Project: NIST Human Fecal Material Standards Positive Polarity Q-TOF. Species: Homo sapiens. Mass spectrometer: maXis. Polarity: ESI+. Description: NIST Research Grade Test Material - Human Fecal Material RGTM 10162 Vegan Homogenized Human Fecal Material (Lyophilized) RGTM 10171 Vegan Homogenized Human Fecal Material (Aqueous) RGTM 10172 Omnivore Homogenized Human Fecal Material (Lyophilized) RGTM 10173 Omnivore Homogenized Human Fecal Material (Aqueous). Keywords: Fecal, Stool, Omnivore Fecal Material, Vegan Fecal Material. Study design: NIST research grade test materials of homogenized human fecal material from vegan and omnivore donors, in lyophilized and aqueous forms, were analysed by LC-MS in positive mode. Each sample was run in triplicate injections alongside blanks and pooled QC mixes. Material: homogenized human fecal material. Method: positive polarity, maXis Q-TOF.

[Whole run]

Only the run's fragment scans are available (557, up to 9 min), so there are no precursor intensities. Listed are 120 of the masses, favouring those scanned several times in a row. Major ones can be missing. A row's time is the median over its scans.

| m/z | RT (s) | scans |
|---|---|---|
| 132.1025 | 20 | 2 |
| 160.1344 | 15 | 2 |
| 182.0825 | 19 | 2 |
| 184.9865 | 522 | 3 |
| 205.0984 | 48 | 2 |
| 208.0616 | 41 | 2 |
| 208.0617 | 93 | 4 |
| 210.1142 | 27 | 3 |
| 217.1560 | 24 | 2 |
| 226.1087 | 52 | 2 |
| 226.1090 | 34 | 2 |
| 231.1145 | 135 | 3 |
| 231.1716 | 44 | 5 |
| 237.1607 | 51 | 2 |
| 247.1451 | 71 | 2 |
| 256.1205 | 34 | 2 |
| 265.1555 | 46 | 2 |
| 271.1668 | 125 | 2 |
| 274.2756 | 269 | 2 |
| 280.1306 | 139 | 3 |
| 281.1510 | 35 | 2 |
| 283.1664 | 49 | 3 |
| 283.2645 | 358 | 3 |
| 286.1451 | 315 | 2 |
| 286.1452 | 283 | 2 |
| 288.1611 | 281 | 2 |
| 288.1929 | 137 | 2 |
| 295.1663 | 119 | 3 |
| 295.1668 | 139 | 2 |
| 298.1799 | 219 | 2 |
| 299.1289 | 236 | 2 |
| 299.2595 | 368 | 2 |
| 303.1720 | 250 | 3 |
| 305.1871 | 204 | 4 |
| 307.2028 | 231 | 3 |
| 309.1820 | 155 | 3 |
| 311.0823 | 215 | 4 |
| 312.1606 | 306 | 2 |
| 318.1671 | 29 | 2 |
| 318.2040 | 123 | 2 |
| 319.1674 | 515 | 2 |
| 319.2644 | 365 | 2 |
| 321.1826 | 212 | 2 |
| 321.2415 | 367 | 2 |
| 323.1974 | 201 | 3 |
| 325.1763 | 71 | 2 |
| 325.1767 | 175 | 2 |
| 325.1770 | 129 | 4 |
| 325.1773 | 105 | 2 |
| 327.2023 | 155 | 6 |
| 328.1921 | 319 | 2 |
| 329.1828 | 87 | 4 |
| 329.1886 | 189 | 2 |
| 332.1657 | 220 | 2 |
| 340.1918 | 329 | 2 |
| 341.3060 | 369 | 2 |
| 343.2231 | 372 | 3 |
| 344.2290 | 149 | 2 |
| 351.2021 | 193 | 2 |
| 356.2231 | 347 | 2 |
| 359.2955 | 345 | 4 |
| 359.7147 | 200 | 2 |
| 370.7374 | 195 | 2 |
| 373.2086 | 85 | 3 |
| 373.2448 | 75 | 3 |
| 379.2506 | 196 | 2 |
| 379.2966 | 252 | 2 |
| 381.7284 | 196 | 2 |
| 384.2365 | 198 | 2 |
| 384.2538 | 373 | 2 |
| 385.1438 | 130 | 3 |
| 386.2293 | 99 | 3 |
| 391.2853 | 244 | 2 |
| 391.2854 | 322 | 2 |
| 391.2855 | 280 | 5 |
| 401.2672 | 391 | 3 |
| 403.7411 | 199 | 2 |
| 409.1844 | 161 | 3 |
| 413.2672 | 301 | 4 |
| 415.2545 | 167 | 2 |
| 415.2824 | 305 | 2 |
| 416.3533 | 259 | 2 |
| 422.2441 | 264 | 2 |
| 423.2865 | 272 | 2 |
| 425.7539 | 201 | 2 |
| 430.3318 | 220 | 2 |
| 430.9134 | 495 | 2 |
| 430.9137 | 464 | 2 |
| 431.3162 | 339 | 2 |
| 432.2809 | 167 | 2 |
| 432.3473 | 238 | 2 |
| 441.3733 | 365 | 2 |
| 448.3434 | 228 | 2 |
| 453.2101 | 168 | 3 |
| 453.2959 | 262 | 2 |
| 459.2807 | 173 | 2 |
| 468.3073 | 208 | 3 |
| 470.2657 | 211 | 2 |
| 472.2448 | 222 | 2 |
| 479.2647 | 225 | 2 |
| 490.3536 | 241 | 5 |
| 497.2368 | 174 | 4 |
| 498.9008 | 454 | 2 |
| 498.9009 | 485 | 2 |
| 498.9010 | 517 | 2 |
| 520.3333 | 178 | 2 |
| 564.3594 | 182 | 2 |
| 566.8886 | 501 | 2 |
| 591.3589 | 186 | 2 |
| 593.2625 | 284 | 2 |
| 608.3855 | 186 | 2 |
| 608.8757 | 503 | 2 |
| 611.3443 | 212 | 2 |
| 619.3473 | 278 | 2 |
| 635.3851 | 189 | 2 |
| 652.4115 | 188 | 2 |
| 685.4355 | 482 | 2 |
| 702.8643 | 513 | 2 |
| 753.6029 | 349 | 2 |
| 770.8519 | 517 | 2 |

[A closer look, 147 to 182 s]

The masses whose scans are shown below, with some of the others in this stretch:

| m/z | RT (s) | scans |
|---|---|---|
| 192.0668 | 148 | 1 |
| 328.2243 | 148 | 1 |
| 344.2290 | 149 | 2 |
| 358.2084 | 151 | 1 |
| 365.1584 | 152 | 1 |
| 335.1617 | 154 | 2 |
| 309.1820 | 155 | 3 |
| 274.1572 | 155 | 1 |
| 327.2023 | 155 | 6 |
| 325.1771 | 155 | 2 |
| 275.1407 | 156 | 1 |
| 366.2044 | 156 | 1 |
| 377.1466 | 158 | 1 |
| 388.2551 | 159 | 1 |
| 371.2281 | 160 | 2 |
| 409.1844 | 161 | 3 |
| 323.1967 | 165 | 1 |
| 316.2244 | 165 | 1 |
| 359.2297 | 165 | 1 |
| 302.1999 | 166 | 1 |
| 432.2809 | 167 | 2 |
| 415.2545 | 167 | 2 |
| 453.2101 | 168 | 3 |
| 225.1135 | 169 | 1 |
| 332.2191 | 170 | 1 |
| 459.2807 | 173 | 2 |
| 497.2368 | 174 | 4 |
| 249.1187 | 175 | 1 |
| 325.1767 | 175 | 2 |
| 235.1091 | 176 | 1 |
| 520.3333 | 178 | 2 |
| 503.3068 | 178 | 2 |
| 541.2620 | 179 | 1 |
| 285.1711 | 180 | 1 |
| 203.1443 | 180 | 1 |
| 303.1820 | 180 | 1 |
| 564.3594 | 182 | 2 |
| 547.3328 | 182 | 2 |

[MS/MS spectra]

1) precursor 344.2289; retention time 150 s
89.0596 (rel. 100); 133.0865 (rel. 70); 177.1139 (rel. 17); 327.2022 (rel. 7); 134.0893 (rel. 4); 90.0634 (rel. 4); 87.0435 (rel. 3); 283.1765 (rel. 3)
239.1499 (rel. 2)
Best structure, with high confidence: heptaethylene glycol, OCCOCCOCCOCCOCCOCCOCCO (C14H30O8, [M+NH4]+). Likely class: Organooxygen compounds.
Ranked candidates for C14H30O8 [M+NH4]+:
  heptaethylene glycol, OCCOCCOCCOCCOCCOCCOCCO (96%)
  other (4%)
Assigned peaks:
  327.2022 = C14H31O8+
  177.1139 = C8H17O4+ (piece *CCOCCOCCOCCO)
  133.0865 = C6H13O3+ (piece *CCOCCOCCO)
  89.0596 = C4H9O2+ (piece *CCOCCO)

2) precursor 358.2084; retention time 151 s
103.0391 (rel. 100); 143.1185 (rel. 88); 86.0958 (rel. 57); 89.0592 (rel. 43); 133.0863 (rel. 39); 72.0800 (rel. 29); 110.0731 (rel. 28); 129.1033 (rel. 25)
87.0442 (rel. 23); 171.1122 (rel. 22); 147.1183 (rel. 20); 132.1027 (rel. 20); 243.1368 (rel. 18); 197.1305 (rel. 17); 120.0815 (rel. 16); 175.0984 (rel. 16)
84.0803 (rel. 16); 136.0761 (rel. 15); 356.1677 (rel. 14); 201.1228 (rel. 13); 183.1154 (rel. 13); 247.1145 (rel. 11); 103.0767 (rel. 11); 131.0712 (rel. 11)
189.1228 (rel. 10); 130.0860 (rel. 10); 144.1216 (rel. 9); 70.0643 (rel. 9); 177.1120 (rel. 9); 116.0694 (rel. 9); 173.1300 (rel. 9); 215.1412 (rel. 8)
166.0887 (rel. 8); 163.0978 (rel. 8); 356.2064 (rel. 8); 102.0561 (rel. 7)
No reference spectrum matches. No confident formula. Fragments with one fitting formula: 120.0815 C8H10N+, 116.0694 C5H10NO2+, 103.0391 C4H7O3+, 102.0561 C4H8NO2+, 89.0592 C4H9O2+, 87.0442 C4H7O2+, 86.0958 C5H12N+, 84.0803 C5H10N+, 72.0800 C4H10N+, 70.0643 C4H8N+.

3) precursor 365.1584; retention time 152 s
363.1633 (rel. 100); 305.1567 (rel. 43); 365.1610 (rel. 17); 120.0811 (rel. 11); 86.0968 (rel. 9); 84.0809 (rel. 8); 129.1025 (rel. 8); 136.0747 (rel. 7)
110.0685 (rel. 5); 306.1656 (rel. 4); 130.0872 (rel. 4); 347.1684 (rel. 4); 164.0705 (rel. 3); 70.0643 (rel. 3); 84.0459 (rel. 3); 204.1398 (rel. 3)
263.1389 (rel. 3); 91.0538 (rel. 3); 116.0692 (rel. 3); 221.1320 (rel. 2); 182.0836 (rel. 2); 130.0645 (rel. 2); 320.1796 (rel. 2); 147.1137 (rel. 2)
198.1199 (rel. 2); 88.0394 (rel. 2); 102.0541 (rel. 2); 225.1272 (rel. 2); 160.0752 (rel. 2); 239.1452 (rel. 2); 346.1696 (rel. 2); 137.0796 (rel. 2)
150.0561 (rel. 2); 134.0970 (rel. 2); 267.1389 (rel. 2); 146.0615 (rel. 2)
Comes out with scan 1, and the two masses fit one molecule, C14H30O8, as [M+NH4]+ there and [M+K]+ here. From this scan alone: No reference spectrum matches. No confident formula. Fragments with one fitting formula: 86.0968 C5H12N+, 84.0809 C5H10N+.

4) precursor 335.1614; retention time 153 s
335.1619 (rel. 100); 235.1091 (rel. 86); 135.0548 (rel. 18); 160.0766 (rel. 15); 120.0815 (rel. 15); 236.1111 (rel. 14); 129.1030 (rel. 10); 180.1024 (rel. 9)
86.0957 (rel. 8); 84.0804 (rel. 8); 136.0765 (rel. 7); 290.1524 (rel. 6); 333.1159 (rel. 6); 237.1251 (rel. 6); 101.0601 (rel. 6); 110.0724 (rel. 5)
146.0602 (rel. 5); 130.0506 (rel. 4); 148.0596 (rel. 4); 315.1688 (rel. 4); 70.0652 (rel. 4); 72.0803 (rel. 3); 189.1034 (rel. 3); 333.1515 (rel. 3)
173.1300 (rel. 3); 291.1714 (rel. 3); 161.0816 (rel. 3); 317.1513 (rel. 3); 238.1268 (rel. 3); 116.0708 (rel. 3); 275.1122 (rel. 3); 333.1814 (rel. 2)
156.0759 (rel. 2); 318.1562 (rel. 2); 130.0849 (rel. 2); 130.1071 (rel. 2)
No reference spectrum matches. Formula candidates: C17H23N2O5+, score 0.63. Top candidate: [M+H]+ of C17H22N2O5. Assuming C17H23N2O5+: fragment formulas: 237.1251 C12H17N2O3+, 235.1091 C12H15N2O3+, 180.1024 C10H14NO2+, 160.0766 C10H10NO+, 148.0596 C5H10NO4+, 146.0602 C9H8NO+, 136.0765 C8H10NO+, 135.0548 C7H7N2O+, 130.0506 C5H8NO3+, 129.1030 C6H13N2O+, 120.0815 C8H10N+, 101.0601 C5H9O2+, 86.0957 C5H12N+, 84.0804 C5H10N+, 70.0652 C4H8N+.

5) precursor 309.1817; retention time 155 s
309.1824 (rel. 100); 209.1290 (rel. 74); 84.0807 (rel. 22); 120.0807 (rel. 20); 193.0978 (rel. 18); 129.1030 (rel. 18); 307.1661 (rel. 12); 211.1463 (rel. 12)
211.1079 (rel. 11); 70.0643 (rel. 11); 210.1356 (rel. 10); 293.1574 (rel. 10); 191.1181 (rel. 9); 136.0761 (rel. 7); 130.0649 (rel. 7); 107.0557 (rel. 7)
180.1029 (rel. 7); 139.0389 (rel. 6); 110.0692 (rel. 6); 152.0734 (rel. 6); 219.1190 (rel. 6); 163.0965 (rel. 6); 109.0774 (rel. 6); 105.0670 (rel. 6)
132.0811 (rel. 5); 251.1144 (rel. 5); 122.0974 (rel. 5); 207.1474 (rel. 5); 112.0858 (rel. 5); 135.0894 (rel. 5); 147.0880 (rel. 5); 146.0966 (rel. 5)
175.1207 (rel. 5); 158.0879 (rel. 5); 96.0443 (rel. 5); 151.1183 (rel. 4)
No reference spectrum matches. Formula candidates: C16H25N2O4+, score 0.37. Fragments with one fitting formula: 122.0974 C8H12N+, 109.0774 C6H9N2+, 84.0807 C5H10N+, 70.0643 C4H8N+.

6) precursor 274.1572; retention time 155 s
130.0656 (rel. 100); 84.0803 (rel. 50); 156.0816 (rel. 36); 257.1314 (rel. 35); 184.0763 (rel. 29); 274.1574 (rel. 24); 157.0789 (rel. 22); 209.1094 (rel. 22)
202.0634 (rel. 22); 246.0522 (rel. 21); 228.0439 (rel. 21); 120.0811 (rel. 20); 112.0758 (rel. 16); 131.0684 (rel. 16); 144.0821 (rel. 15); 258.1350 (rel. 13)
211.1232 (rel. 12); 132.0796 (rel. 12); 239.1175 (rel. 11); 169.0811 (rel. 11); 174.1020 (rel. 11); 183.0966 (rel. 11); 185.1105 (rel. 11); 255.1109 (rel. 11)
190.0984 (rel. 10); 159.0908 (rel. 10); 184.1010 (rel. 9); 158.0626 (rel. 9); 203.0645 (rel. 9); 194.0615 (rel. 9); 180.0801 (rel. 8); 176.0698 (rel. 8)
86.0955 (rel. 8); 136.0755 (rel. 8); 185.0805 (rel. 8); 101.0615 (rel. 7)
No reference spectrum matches. Formula candidates: C15H20N3O2+, score 0.68. Top candidate: [M+H]+ of C15H19N3O2. Assuming C15H20N3O2+: assigned product ions: 257.1314 C15H17N2O2+, 239.1175 C15H15N2O+, 211.1232 C14H15N2+, 209.1094 C14H13N2+, 202.0634 C10H8N3O2+, 190.0984 C10H12N3O+, 184.0763 C12H10NO+, 180.0801 C13H10N+, 176.0698 C10H10NO2+, 174.1020 C10H12N3+, 159.0908 C10H11N2+, 156.0816 C11H10N+, 144.0821 C10H10N+, 136.0755 C8H10NO+, 130.0656 C9H8N+, 120.0811 C8H10N+, 112.0758 C6H10NO+, 101.0615 C5H9O2+, 86.0955 C5H12N+, 84.0803 C5H10N+. Neutral losses: NH3 to 257.1314.

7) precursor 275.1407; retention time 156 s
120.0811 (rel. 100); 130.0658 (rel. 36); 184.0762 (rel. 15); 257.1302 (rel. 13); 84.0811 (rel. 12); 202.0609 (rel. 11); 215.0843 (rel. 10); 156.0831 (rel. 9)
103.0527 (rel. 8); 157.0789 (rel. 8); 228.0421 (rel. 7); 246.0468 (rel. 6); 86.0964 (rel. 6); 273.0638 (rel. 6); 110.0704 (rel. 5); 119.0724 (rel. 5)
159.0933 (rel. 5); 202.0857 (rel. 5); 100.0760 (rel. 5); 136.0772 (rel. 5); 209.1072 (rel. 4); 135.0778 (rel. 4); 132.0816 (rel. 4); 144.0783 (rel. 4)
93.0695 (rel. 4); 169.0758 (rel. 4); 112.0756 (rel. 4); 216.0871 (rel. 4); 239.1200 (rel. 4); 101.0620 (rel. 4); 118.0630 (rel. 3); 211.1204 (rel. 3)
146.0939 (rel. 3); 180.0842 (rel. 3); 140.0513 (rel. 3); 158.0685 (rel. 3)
Likely formula C15H18N2O3 ([M+H]+, ion C15H19N2O3+).
Assigned peaks:
  257.1302 = C15H17N2O2+
  215.0843 = C12H11N2O2+
  209.1072 = C14H13N2+
  202.0857 = C12H12NO2+
  184.0762 = C12H10NO+
  169.0758 = C11H9N2+
  159.0933 = C10H11N2+
  136.0772 = C8H10NO+
  135.0778 = C4H11N2O3+
  132.0816 = C9H10N+
  130.0658 = C9H8N+
  120.0811 = C8H10N+
  100.0760 = C5H10NO+
  93.0695 = C7H9+
  86.0964 = C5H12N+
  84.0811 = C5H10N+

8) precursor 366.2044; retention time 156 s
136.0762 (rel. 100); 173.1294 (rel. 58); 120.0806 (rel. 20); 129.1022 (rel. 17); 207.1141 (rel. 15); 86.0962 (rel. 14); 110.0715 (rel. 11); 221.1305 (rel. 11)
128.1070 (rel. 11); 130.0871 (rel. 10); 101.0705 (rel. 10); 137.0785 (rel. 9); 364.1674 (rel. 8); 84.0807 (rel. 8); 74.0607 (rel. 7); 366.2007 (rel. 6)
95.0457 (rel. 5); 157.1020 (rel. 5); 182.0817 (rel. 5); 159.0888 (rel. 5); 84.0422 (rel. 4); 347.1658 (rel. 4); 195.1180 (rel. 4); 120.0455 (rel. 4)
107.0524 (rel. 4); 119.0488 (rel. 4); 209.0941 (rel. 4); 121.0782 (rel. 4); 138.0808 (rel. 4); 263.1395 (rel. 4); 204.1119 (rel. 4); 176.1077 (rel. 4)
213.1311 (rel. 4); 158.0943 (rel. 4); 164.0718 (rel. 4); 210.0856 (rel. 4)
Likely formula C18H27N3O5 ([M+H]+, ion C18H28N3O5+).
Ranked candidates for C18H27N3O5 [M+H]+:
  Ala-Tyr-Leu, CC(C)CC(NC(=O)C(Cc1ccc(O)cc1)NC(=O)C(C)N)C(=O)O (5%)
  Ala-Tyr-Ile, CCC(C)C(NC(=O)C(Cc1ccc(O)cc1)NC(=O)C(C)N)C(=O)O (4%)
  Tyr-Ala-Leu, CC(C)CC(NC(=O)C(C)NC(=O)C(N)Cc1ccc(O)cc1)C(=O)O (4%)
  other (87%)
Assigned peaks:
  366.2007 = precursor
  221.1305 = C12H17N2O2+
  207.1141 = C11H15N2O2+
  195.1180 = C15H15+
  182.0817 = C9H12NO3+
  173.1294 = C8H17N2O2+
  157.1020 = C12H13+
  136.0762 = C8H10NO+
  130.0871 = C6H12NO2+
  129.1022 = C6H13N2O+
  128.1070 = C7H14NO+
  120.0806 = C8H10N+
  120.0455 = C7H6NO+
  119.0488 = C8H7O+
  110.0715 = C5H8N3+
  101.0705 = C4H9N2O+
  86.0962 = C5H12N+
  84.0807 = C5H10N+
  74.0607 = C3H8NO+

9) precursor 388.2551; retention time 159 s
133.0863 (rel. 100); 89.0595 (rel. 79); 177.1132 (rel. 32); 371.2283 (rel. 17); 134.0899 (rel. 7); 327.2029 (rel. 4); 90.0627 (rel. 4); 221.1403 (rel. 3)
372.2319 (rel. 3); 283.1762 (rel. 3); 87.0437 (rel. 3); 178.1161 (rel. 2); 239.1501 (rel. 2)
[M+NH4]+ of C16H34O9, probably Octaethylene glycol, OCCOCCOCCOCCOCCOCCOCCOCCO. Likely class: Organooxygen compounds.
Ranked candidates for C16H34O9 [M+NH4]+:
  Octaethylene glycol, OCCOCCOCCOCCOCCOCCOCCOCCO (89%)
  other (11%)
Assigned peaks:
  371.2283 = C16H35O9+
  327.2029 = C14H31O8+ (piece *OCCOCCOCCOCCOCCOCCOCCO)
  177.1132 = C8H17O4+ (piece *CCOCCOCCOCCO)
  133.0863 = C6H13O3+ (piece *CCOCCOCCO)
  89.0595 = C4H9O2+ (piece *CCOCCO)

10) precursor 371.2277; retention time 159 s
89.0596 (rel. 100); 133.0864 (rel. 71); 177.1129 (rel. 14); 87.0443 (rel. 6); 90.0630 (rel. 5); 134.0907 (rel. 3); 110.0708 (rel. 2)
Appears at about the same time as scan 9, and together they fit one molecule, C16H34O9, as [M+NH4]+ there and [M+H]+ here. Best structure, with high confidence: Octaethylene glycol, OCCOCCOCCOCCOCCOCCOCCOCCO (C16H34O9, [M+H]+). Likely class: Organooxygen compounds.
Ranked candidates for C16H34O9 [M+H]+:
  Octaethylene glycol, OCCOCCOCCOCCOCCOCCOCCOCCO (92%)
  other (8%)
Assigned peaks:
  177.1129 = C8H17O4+ (piece *CCOCCOCCOCCO)
  133.0864 = C6H13O3+ (piece *CCOCCOCCO)
  89.0596 = C4H9O2+ (piece *CCOCCO)
  87.0443 = C4H7O2+

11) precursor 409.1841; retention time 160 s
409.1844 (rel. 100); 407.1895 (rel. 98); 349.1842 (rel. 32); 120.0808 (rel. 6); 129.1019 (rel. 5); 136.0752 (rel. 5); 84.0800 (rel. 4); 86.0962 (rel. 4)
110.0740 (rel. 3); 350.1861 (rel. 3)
Comes out with scan 9, and the two masses fit one molecule, C16H34O9, as [M+NH4]+ there and [M+K]+ here. The ion is then C16H34KO9+.

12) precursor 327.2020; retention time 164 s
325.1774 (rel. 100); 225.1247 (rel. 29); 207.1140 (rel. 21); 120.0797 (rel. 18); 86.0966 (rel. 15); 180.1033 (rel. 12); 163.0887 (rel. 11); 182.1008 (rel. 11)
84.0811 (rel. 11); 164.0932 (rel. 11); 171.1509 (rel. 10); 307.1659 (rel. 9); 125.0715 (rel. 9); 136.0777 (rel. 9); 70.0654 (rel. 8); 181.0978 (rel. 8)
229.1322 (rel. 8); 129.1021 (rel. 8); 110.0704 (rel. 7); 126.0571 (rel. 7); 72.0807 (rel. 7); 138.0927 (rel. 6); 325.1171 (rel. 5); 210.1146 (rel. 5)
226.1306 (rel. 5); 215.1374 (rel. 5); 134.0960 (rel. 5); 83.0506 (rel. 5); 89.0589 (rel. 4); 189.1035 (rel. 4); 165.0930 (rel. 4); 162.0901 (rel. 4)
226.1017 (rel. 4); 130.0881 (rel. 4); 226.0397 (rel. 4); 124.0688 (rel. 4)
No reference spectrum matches. No confident formula. Fragments with one fitting formula: 126.0571 C6H8NO2+, 86.0966 C5H12N+, 84.0811 C5H10N+, 72.0807 C4H10N+, 70.0654 C4H8N+.

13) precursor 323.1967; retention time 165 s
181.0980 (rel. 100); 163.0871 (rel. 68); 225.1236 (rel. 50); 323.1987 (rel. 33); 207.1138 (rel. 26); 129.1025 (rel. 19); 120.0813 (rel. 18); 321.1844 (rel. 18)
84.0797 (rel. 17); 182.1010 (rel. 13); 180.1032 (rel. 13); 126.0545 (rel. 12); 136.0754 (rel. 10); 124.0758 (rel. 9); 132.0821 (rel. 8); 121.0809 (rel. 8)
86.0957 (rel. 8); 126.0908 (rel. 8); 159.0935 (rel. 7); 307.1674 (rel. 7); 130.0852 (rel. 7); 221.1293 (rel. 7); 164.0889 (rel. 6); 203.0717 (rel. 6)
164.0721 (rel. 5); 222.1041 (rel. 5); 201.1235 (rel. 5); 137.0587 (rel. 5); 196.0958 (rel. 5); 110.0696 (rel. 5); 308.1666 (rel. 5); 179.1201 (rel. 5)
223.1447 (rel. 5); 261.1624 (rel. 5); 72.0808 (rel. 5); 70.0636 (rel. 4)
Ion formula probably C17H27N2O4+. This spectrum alone may not be enough to confirm it.
Assigned peaks:
  323.1987 = precursor
  307.1674 = C16H23N2O4+
  261.1624 = C15H21N2O2+
  225.1236 = C11H17N2O3+
  223.1447 = C12H19N2O2+
  221.1293 = C12H17N2O2+
  207.1138 = C11H15N2O2+
  201.1235 = C9H17N2O3+
  196.0958 = C10H14NO3+
  181.0980 = C9H13N2O2+
  180.1032 = C10H14NO2+
  179.1201 = C10H15N2O+
  164.0721 = C9H10NO2+
  163.0871 = C9H11N2O+
  159.0935 = C10H11N2+
  137.0587 = C8H9O2+
  136.0754 = C8H10NO+
  132.0821 = C9H10N+
  130.0852 = C6H12NO2+
  129.1025 = C6H13N2O+
  126.0908 = C7H12NO+
  126.0545 = C6H8NO2+
  124.0758 = C7H10NO+
  120.0813 = C8H10N+
  86.0957 = C5H12N+
  84.0797 = C5H10N+
  72.0808 = C4H10N+

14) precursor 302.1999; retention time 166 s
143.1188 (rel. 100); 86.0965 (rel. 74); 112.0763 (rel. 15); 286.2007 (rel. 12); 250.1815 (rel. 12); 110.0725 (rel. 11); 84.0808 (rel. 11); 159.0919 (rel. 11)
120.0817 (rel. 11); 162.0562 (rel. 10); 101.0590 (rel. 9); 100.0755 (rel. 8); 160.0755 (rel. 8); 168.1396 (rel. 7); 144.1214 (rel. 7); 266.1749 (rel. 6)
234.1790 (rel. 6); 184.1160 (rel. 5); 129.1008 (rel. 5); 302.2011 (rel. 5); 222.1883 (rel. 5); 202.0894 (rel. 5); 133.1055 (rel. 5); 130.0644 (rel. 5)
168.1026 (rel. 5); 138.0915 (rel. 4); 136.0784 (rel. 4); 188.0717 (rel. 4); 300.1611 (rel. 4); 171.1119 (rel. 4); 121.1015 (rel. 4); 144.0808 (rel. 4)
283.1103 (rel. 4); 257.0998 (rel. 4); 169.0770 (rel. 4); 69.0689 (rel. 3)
Ion formula probably C15H28NO5+. This scan alone may not settle the call.

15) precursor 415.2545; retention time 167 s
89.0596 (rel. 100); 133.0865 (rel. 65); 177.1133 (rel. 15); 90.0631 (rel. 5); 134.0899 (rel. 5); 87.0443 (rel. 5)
Level 3: C18H38O10 | [M+H]+ | Nonaethylene glycol or isomer | OCCOCCOCCOCCOCCOCCOCCOCCOCCO. (Organic oxygen compounds > Organooxygen compounds).
Assigned peaks:
  177.1133 = C8H17O4+
  133.0865 = C6H13O3+
  89.0596 = C4H9O2+
  87.0443 = C4H7O2+

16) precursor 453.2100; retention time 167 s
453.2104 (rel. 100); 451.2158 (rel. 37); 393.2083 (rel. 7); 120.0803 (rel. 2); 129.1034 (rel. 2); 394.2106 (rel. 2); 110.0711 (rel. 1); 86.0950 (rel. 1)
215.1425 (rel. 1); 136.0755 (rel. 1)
Appears at about the same time as scan 15, and together they fit one molecule, C18H38O10, as [M+H]+ there and [M+K]+ here. The ion is then C18H38KO10+.

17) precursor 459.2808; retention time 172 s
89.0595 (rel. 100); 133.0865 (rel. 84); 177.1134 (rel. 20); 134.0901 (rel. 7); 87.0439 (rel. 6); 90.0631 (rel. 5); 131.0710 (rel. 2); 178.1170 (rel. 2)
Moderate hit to decaethylene glycol, OCCOCCOCCOCCOCCOCCOCCOCCOCCOCCO; C20H42O11 as [M+H]+. The formula is firmer than the structure. (Organic oxygen compounds > Organooxygen compounds).
Assigned peaks:
  177.1134 = C8H17O4+
  133.0865 = C6H13O3+
  131.0710 = C6H11O3+
  89.0595 = C4H9O2+
  87.0439 = C4H7O2+

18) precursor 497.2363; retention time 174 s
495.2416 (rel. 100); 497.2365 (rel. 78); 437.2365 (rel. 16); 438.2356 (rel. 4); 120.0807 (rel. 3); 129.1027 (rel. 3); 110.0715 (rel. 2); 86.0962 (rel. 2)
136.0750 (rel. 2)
Elutes with scan 17, and the two masses fit one molecule, C20H42O11, as [M+H]+ there and [M+K]+ here. That would make the ion C20H42KO11+.

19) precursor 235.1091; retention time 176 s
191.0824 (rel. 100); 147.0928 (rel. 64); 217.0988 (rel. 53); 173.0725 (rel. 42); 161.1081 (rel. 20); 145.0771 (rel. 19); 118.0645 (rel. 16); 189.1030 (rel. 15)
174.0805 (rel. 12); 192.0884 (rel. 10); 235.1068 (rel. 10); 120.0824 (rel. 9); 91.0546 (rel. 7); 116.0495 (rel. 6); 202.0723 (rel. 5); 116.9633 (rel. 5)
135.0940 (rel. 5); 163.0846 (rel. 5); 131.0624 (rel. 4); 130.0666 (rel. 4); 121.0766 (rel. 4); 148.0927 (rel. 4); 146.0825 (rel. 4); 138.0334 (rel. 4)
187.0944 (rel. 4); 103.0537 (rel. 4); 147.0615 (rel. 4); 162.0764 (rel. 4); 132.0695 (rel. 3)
Tentatively 4-(2-hydroxyethyl)-6,7-dimethyl-1H-quinoxaline-2,3-dione, Cc1cc2[nH]c(=O)c(=O)n(CCO)c2cc1C (C12H14N2O3, [M+H]+).
Ranked candidates for C12H14N2O3 [M+H]+:
  4-(2-hydroxyethyl)-6,7-dimethyl-1H-quinoxaline-2,3-dione, Cc1cc2[nH]c(=O)c(=O)n(CCO)c2cc1C (58%)
  other (42%)
Assigned peaks:
  235.1068 = precursor
  217.0988 = C12H13N2O2+
  191.0824 = C10H11N2O2+
  189.1030 = C11H13N2O+
  173.0725 = C10H9N2O+
  161.1081 = C10H13N2+
  147.0928 = C9H11N2+
  145.0771 = C9H9N2+
  131.0624 = C8H7N2+
  130.0666 = C9H8N+
  121.0766 = C7H9N2+
  120.0824 = C8H10N+
  118.0645 = C8H8N+
  116.0495 = C8H6N+
  91.0546 = C7H7+

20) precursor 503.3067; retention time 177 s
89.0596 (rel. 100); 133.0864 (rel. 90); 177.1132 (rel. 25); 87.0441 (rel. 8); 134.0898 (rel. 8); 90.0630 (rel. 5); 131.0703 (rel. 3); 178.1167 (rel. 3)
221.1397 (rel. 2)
Neutral formula C22H46O12 ([M+H]+); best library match undecaethylene glycol, SMILES OCCOCCOCCOCCOCCOCCOCCOCCOCCOCCOCCO. (Organic oxygen compounds / Organooxygen compounds).
Assigned peaks:
  221.1397 = C10H21O5+ (piece *CCOCCOCCOCCOCCO)
  177.1132 = C8H17O4+ (piece *CCOCCOCCOCCO)
  133.0864 = C6H13O3+ (piece *CCOCCOCCO)
  131.0703 = C6H11O3+
  89.0596 = C4H9O2+ (piece *CCOCCO)
  87.0441 = C4H7O2+

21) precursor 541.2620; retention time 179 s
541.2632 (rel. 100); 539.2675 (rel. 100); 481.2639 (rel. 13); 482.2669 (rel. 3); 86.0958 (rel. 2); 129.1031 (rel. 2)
Comes out with scan 20, and together they fit one molecule, C22H46O12, as [M+H]+ there and [M+K]+ here. The ion is then C22H46KO12+.

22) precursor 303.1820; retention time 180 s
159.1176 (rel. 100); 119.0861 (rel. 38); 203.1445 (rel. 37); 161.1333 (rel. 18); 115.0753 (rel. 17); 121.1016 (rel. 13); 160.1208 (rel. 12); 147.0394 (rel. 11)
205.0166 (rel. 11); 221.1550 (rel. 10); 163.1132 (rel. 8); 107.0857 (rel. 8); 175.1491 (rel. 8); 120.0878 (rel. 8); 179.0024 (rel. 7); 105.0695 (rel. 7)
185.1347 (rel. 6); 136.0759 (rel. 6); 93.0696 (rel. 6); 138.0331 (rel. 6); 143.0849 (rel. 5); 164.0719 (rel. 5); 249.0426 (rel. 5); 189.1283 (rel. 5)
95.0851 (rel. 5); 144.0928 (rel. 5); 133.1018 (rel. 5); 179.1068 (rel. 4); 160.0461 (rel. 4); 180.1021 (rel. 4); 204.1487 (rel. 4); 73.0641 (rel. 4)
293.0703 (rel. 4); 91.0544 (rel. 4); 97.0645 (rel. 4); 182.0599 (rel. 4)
Ion formula probably C15H27O6+.
Assigned peaks:
  221.1550 = C14H21O2+
  203.1445 = C14H19O+
  189.1283 = C13H17O+
  185.1347 = C14H17+
  175.1491 = C13H19+
  163.1132 = C11H15O+
  161.1333 = C12H17+
  159.1176 = C12H15+
  143.0849 = C11H11+
  133.1018 = C10H13+
  121.1016 = C9H13+
  119.0861 = C9H11+
  115.0753 = C6H11O2+
  107.0857 = C8H11+
  105.0695 = C8H9+
  95.0851 = C7H11+
  93.0696 = C7H9+
  73.0641 = C4H9O+

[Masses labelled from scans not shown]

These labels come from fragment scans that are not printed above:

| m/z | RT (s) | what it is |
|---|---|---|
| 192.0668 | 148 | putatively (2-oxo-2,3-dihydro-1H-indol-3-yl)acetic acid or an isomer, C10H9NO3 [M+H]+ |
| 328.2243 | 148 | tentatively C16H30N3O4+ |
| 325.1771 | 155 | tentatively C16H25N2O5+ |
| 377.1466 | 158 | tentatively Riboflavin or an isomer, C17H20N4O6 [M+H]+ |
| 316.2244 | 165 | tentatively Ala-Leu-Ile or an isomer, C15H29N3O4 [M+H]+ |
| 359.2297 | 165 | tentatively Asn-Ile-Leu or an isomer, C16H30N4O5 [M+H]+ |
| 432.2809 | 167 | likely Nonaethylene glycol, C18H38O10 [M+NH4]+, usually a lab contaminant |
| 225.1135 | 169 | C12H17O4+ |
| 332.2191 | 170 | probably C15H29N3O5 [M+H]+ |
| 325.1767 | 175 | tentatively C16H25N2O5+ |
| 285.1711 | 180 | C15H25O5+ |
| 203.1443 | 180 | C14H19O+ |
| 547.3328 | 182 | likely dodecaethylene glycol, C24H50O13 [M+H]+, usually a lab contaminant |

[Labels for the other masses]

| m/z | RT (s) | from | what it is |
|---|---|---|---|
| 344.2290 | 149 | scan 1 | heptaethylene glycol, C14H30O8 [M+NH4]+, usually a lab contaminant |
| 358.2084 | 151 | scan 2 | unassigned |
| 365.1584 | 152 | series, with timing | probably [M+K]+ of the molecule that gives 344.2290 (heptaethylene glycol), usually a lab contaminant |
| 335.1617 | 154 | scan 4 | unassigned |
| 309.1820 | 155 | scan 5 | unassigned |
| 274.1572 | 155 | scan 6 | unassigned |
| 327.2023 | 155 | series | probably a PEG-type polymer or detergent, in a series 44.026 Da apart in neutral mass |
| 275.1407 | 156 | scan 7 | probably C15H18N2O3 [M+H]+ |
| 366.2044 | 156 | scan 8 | probably C18H27N3O5 [M+H]+ |
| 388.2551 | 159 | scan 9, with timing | probably [M+NH4]+ of the molecule that gives 371.2281 (Octaethylene glycol), usually a lab contaminant |
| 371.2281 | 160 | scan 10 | Octaethylene glycol, C16H34O9 [M+H]+, usually a lab contaminant |
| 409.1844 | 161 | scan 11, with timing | probably [M+K]+ of the molecule that gives 371.2281 (Octaethylene glycol), usually a lab contaminant |
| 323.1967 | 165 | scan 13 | tentatively C17H27N2O4+ |
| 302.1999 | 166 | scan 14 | tentatively C15H28NO5+ |
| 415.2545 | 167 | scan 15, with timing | probably [M+H]+ of the molecule that gives 432.2809 (likely Nonaethylene glycol), usually a lab contaminant |
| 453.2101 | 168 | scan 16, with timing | probably [M+K]+ of the molecule that gives 432.2809 (likely Nonaethylene glycol), usually a lab contaminant |
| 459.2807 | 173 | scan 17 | tentatively decaethylene glycol or an isomer, C20H42O11 [M+H]+, usually a lab contaminant |
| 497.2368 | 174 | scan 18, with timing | probably [M+K]+ of the molecule that gives 459.2807 (tentatively decaethylene glycol or an isomer), usually a lab contaminant |
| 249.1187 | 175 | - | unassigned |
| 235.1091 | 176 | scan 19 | tentatively 4-(2-hydroxyethyl)-6,7-dimethyl-1H-quinoxaline-2,3-dione, C12H14N2O3 [M+H]+ |
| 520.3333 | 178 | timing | probably [M+NH4]+ of the molecule that gives 503.3068 (putatively undecaethylene glycol), usually a lab contaminant |
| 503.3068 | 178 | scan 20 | putatively undecaethylene glycol, C22H46O12 [M+H]+, usually a lab contaminant |
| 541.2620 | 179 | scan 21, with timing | probably [M+K]+ of the molecule that gives 503.3068 (putatively undecaethylene glycol), usually a lab contaminant |
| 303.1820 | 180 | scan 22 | tentatively C15H27O6+ |
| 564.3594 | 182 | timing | probably [M+NH4]+ of the molecule that gives 547.3328 (likely dodecaethylene glycol), usually a lab contaminant |

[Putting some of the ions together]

- At 149 s, 2 masses probably come from one molecule, heptaethylene glycol (C14H30O8), usually a lab contaminant: 344.2290 [M+NH4]+ and 365.1584 [M+K]+.
- At 160 s, 3 masses probably come from one molecule, Octaethylene glycol (C16H34O9), usually a lab contaminant: 371.2281 [M+H]+, 388.2551 [M+NH4]+ and 409.1844 [M+K]+.
- At 167 s, 3 masses probably come from one molecule, likely Nonaethylene glycol (C18H38O10), usually a lab contaminant: 432.2809 [M+NH4]+, 415.2545 [M+H]+ and 453.2101 [M+K]+.
- At 173 s, 2 masses probably come from one molecule, tentatively decaethylene glycol or an isomer (C20H42O11), usually a lab contaminant: 459.2807 [M+H]+ and 497.2368 [M+K]+.
- At 178 s, 3 masses probably come from one molecule, putatively undecaethylene glycol (C22H46O12), usually a lab contaminant: 503.3068 [M+H]+, 520.3333 [M+NH4]+ and 541.2620 [M+K]+.
- At 182 s, 2 masses probably come from one molecule, likely dodecaethylene glycol (C24H50O13), usually a lab contaminant: 547.3328 [M+H]+ and 564.3594 [M+NH4]+.